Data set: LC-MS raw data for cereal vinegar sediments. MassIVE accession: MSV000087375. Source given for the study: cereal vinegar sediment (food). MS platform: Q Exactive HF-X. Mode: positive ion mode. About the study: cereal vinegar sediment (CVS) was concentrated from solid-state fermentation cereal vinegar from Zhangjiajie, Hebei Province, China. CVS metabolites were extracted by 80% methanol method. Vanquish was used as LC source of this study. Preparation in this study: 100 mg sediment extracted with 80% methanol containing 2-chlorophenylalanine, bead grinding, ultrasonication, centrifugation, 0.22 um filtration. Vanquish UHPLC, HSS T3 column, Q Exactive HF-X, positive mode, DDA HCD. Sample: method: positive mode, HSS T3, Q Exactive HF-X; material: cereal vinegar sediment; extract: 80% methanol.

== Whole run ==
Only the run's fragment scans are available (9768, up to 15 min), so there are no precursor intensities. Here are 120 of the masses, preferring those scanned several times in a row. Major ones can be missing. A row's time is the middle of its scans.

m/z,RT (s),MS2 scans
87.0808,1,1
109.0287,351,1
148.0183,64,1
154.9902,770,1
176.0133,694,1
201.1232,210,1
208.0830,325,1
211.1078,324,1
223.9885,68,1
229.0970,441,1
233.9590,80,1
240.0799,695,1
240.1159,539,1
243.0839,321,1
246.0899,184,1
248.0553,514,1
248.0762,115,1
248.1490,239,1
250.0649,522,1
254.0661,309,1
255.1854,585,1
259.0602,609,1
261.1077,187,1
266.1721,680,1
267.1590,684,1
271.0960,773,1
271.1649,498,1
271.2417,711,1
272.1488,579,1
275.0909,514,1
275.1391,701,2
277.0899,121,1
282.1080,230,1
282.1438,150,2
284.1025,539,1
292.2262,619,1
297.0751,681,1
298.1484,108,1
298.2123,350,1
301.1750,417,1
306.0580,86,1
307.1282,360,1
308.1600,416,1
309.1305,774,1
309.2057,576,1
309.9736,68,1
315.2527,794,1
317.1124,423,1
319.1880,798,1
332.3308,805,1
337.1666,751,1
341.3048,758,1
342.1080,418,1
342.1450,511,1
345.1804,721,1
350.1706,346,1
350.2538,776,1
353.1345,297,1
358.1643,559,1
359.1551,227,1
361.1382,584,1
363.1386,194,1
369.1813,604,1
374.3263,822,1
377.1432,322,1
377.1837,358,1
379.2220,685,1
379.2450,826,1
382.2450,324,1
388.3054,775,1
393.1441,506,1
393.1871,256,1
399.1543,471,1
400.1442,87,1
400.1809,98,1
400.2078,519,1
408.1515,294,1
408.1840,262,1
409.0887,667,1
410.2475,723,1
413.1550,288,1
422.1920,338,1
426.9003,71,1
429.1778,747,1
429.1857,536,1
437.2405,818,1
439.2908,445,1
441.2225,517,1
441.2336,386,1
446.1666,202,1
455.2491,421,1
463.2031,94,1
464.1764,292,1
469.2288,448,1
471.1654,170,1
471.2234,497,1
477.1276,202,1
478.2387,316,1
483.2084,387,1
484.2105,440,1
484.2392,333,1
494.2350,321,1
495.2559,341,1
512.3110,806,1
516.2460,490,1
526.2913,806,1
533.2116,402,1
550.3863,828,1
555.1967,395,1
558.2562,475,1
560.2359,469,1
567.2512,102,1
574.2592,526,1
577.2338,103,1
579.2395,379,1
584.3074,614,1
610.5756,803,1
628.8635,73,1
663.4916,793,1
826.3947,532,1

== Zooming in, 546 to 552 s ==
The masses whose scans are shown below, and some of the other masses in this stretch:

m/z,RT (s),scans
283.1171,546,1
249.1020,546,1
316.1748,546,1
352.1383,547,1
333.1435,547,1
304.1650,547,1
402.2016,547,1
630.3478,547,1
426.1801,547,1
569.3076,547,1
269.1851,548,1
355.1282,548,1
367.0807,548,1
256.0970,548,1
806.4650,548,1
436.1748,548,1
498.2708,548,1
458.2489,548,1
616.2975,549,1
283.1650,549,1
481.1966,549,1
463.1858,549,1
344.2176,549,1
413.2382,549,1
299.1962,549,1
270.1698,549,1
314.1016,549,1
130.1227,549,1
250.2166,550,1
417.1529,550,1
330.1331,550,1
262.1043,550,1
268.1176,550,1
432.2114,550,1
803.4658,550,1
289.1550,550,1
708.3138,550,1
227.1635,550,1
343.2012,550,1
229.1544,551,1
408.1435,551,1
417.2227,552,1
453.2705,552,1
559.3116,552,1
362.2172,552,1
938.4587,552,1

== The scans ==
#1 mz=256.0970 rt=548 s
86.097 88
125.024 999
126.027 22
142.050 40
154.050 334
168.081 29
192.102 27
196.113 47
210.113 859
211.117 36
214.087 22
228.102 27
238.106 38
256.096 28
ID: Low-mass fragments fit 125.024 C6H5O3+, 86.097 C5H12N+. Formula: undetermined. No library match.

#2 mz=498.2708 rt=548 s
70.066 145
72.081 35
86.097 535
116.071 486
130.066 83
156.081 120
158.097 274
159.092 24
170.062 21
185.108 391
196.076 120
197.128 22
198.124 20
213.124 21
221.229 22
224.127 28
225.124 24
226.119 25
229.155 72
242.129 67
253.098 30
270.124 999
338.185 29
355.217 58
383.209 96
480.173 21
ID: Likely formula C26H35N5O5 ([M+H]+, ion C26H36N5O5+). Likely class: Polypeptides.
Peaks:
- 383.209 C21H27N4O3+
- 270.124 C15H16N3O2+
- 229.155 C11H21N2O3+
- 196.076 C13H10NO+
- 185.108 C12H13N2+
- 158.097 C11H12N+
- 156.081 C11H10N+
- 130.066 C9H8N+
- 116.071 C5H10NO2+
- 86.097 C5H12N+
- 70.066 C4H8N+

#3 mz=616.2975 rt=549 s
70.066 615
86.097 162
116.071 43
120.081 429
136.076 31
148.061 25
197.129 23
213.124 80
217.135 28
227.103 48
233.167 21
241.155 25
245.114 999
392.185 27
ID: Composition C30H42N5O9+; not identified further. Likely class: Polypeptides.
Peaks:
- 245.114 C10H17N2O5+
- 227.103 C10H15N2O4+
- 213.124 C10H17N2O3+
- 120.081 C8H10N+
- 116.071 C5H10NO2+
- 86.097 C5H12N+
- 70.066 C4H8N+

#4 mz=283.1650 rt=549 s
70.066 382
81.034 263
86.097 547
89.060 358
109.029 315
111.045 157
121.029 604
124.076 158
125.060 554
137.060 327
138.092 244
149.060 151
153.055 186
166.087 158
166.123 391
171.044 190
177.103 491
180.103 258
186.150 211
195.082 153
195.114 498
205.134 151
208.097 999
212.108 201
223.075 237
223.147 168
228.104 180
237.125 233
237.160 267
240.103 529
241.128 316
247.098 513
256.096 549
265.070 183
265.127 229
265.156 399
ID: Likely formula C14H22N2O4 ([M+H]+, ion C14H23N2O4+).
Peaks:
- 265.156 C14H21N2O3+ (H2O lost)
- 237.160 C13H21N2O2+ (CH2O2 lost)
- 212.108 C14H14NO+
- 208.097 C11H14NO3+ (C3H9NO lost)
- 205.134 C12H17N2O+ (C2H6O3 lost)
- 195.114 C10H15N2O2+ (C4H8O2 lost)
- 186.150 C10H20NO2+ (C4H3NO2 lost)
- 180.103 C10H14NO2+
- 177.103 C10H13N2O+
- 166.123 C10H16NO+
- 166.087 C9H12NO2+
- 153.055 C8H9O3+
- 149.060 C9H9O2+
- 138.092 C8H12NO+
- 137.060 C8H9O2+
- 125.060 C7H9O2+
- 124.076 C7H10NO+
- 121.029 C7H5O2+
- 111.045 C6H7O2+
- 109.029 C6H5O2+
- 86.097 C5H12N+
- 81.034 C5H5O+
- 70.066 C4H8N+

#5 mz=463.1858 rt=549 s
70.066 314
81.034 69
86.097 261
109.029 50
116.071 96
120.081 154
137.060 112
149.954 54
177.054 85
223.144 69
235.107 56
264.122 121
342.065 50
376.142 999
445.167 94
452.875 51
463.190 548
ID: Low-mass fragments fit 120.081 C8H10N+, 116.071 C5H10NO2+, 86.097 C5H12N+, 81.034 C5H5O+. Formula: undetermined. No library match.

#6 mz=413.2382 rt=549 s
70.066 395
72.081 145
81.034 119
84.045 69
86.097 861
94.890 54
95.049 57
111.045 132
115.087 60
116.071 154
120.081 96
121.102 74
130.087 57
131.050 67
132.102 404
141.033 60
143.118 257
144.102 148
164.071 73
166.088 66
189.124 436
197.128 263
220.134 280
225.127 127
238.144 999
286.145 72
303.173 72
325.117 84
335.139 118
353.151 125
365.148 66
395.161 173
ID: Low-mass fragments fit 144.102 C7H14NO2+, 143.118 C7H15N2O+, 132.102 C6H14NO2+, 130.087 C6H12NO2+, 121.102 C9H13+, 120.081 C8H10N+, 116.071 C5H10NO2+, 115.087 C5H11N2O+, 111.045 C6H7O2+, 95.049 C6H7O+, 86.097 C5H12N+, 84.045 C4H6NO+, 81.034 C5H5O+, 72.081 C4H10N+, 70.066 C4H8N+. Formula: undetermined. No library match.

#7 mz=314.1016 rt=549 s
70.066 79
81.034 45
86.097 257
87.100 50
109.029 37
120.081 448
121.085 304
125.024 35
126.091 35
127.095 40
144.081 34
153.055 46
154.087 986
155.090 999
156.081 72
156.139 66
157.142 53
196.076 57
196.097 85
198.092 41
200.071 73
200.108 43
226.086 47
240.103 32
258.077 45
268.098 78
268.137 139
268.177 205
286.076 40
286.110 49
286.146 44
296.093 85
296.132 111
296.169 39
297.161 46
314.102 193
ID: Best ion formula, uncertain: C17H16NO5+. Another ion of the same compound would help confirm this.

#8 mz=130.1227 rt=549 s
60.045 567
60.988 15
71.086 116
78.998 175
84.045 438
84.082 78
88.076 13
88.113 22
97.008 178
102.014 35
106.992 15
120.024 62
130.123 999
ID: Likely formula C7H15NO ([M+H]+, ion C7H16NO+).

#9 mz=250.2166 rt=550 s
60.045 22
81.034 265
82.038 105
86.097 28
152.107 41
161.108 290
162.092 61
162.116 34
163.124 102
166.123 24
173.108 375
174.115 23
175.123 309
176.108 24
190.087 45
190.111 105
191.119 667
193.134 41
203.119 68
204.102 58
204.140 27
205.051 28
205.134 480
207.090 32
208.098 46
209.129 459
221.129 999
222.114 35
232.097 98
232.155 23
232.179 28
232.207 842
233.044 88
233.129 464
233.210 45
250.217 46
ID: Best ion formula, uncertain: C16H28NO+. Much of the strong signal is not assigned to this ion.

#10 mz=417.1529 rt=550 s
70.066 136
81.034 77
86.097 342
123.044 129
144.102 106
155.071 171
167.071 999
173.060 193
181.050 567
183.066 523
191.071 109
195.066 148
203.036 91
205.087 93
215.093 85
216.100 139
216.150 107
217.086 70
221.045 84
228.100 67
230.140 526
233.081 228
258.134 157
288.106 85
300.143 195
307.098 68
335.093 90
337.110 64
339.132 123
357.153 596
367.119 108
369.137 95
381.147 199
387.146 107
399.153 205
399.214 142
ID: Low-mass fragments fit 167.071 C9H11O3+, 155.071 C8H11O3+, 144.102 C7H14NO2+, 123.044 C7H7O2+, 86.097 C5H12N+, 70.066 C4H8N+. Formula: undetermined. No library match.

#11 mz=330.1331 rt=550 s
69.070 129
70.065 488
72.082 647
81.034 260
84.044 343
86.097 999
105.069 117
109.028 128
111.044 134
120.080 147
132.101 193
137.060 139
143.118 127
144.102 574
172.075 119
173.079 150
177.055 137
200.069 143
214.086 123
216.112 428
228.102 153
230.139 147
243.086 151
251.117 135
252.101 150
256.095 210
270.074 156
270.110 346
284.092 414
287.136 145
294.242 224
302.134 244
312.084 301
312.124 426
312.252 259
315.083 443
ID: Best ion formula, uncertain: C18H20NO5+.
Peaks:
- 312.124 C18H18NO4+ (H2O lost)
- 252.101 C13H16O5+•
- 251.117 C13H17NO4+•
- 228.102 C14H14NO2+
- 200.069 C9H12O5+•
- 177.055 C10H9O3+
- 144.102 C7H14NO2+
- 137.060 C8H9O2+
- 111.044 C6H7O2+
- 109.028 C6H5O2+
- 105.069 C8H9+
- 86.097 C5H12N+
- 84.044 C4H6NO+
- 81.034 C5H5O+
- 72.082 C4H10N+
- 70.065 C4H8N+
- 69.070 C5H9+

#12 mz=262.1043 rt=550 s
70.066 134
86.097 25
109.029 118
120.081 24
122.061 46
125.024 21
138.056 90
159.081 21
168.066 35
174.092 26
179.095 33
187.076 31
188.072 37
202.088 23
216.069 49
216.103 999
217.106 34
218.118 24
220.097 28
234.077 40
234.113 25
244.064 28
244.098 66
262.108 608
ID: Likely formula C14H15NO4 ([M+H]+, ion C14H16NO4+).
Peaks:
- 262.108 C14H16NO4+ (precursor)
- 244.098 C14H14NO3+ (H2O lost)
- 216.103 C13H14NO2+ (CH2O2 lost)
- 138.056 C7H8NO2+
- 122.061 C7H8NO+
- 109.029 C6H5O2+
- 70.066 C4H8N+

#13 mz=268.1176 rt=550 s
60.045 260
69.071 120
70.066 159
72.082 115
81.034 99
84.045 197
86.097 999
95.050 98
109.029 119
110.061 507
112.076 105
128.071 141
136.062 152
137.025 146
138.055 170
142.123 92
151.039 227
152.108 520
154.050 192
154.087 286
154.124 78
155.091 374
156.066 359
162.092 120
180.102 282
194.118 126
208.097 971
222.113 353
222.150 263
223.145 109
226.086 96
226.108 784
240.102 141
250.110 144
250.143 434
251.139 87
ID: Composition C13H18NO5+; not identified further. Likely class: Carboxylic acids and derivatives.
Peaks:
- 226.108 C11H16NO4+ (C2H2O lost)
- 222.113 C12H16NO3+ (CH2O2 lost)
- 208.097 C11H14NO3+ (C2H4O2 lost)
- 194.118 C11H16NO2+ (C2H2O3 lost)
- 180.102 C10H14NO2+ (C3H4O3 lost)
- 162.092 C10H12NO+
- 156.066 C7H10NO3+
- 154.124 C9H16NO+
- 154.087 C8H12NO2+
- 154.050 C7H8NO3+
- 152.108 C9H14NO+
- 151.039 C8H7O3+
- 138.055 C7H8NO2+
- 137.025 C7H5O3+
- 128.071 C6H10NO2+
- 112.076 C6H10NO+
- 110.061 C6H8NO+
- 109.029 C6H5O2+
- 95.050 C6H7O+
- 86.097 C5H12N+
- 84.045 C4H6NO+
- 81.034 C5H5O+
- 72.082 C4H10N+
- 70.066 C4H8N+
- 69.071 C5H9+
- 60.045 C2H6NO+

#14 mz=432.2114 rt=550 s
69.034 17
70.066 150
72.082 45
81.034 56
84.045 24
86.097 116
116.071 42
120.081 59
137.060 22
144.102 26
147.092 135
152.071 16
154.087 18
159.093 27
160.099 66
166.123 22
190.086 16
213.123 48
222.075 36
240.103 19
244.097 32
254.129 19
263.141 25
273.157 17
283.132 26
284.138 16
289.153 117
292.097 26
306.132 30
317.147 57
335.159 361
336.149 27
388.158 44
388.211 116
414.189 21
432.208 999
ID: Low-mass fragments fit 166.123 C10H16NO+, 159.093 C10H11N2+, 154.087 C8H12NO2+, 147.092 C9H11N2+, 144.102 C7H14NO2+, 120.081 C8H10N+, 116.071 C5H10NO2+, 86.097 C5H12N+, 84.045 C4H6NO+, 81.034 C5H5O+, 72.082 C4H10N+. Formula: undetermined. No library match.

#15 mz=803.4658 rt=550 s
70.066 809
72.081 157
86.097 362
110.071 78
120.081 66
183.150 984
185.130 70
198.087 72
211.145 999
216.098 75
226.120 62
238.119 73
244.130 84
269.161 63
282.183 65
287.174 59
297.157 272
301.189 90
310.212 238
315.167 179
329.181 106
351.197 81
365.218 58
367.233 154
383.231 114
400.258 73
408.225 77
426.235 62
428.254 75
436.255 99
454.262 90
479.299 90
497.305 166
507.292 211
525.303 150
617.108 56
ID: Best ion formula, uncertain: C39H63N8O10+.
Peaks:
- 497.305 C18H41N8O8+
- 454.262 C16H36N7O8+
- 436.255 C20H38NO9+
- 426.235 C18H36NO10+
- 400.258 C18H34N5O5+
- 365.218 C17H33O8+
- 351.197 C23H27O3+
- 329.181 C13H29O9+
- 301.189 C13H25N4O4+
- 287.174 C13H19N8+
- 282.183 C14H24N3O3+
- 269.161 C11H25O7+
- 244.130 C10H18N3O4+
- 226.120 C10H16N3O3+
- 216.098 C8H14N3O4+
- 211.145 C11H19N2O2+
- 185.130 C9H17N2O2+
- 183.150 C10H19N2O+
- 120.081 C8H10N+
- 110.071 C5H8N3+
- 86.097 C5H12N+
- 72.081 C4H10N+
- 70.066 C4H8N+

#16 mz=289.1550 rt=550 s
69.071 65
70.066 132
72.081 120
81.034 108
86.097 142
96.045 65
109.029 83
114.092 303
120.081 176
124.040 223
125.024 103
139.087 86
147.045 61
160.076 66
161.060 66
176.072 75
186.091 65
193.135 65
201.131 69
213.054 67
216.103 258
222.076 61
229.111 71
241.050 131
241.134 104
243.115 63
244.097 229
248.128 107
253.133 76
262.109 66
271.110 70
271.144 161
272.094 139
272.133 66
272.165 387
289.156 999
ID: Neutral losses: C2H7N to 244.097, C2H6O to 243.115. Low-mass fragments fit 139.087 C7H11N2O+, 125.024 C6H5O3+, 124.040 C6H6NO2+, 120.081 C8H10N+, 114.092 C6H12NO+, 109.029 C6H5O2+, 96.045 C5H6NO+, 86.097 C5H12N+, 81.034 C5H5O+, 72.081 C4H10N+, 70.066 C4H8N+, 69.071 C5H9+. Formula: undetermined. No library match.

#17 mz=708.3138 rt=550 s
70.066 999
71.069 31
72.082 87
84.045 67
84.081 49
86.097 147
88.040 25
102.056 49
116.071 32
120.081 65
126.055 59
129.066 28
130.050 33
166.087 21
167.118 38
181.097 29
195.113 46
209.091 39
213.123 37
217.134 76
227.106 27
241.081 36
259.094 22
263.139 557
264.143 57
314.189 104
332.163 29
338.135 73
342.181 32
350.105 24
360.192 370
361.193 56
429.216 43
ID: Best ion formula, uncertain: C38H42N7O7+.
Peaks:
- 429.216 C22H29N4O5+
- 360.192 C17H24N6O3+•
- 338.135 C15H20N3O6+
- 263.139 C14H19N2O3+
- 217.134 C13H17N2O+
- 195.113 C10H15N2O2+
- 126.055 C6H8NO2+
- 120.081 C8H10N+
- 102.056 C4H8NO2+
- 86.097 C5H12N+
- 84.081 C5H10N+
- 84.045 C4H6NO+
- 72.082 C4H10N+
- 70.066 C4H8N+

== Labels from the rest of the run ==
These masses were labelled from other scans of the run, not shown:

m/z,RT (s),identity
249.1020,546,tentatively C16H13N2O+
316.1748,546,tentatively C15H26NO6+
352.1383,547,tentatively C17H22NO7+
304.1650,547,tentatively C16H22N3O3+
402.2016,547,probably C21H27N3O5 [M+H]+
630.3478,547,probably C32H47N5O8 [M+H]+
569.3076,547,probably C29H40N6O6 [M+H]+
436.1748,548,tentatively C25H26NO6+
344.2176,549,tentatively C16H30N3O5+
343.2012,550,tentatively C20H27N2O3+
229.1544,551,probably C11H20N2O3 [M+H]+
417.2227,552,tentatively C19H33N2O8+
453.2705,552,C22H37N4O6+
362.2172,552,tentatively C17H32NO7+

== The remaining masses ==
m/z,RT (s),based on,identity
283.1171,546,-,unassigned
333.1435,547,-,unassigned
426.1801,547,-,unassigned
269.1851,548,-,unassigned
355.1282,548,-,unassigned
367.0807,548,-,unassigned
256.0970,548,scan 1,unassigned
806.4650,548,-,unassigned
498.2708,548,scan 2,probably C26H35N5O5 [M+H]+
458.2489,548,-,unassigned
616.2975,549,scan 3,C30H42N5O9+
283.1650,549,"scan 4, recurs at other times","probably C14H22N2O4 [M+H]+ (perhaps background, or a peak's tail)"
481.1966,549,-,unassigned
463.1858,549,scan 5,unassigned
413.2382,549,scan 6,unassigned
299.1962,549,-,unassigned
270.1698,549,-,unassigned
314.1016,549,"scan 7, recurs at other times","tentatively C17H16NO5+ (perhaps background, or a peak's tail)"
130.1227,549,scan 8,probably C7H15NO [M+H]+
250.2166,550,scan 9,tentatively C16H28NO+ (the spectrum may be mixed)
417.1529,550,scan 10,unassigned
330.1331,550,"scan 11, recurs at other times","tentatively C18H20NO5+ (perhaps background, or a peak's tail)"
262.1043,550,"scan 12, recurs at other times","probably C14H15NO4 [M+H]+ (perhaps background, or a peak's tail)"
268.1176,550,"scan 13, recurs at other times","C13H18NO5+ (perhaps background, or a peak's tail)"
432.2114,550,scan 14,unassigned
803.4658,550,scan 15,tentatively C39H63N8O10+
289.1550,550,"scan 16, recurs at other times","unassigned (perhaps background, or a peak's tail)"
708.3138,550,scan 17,tentatively C38H42N7O7+
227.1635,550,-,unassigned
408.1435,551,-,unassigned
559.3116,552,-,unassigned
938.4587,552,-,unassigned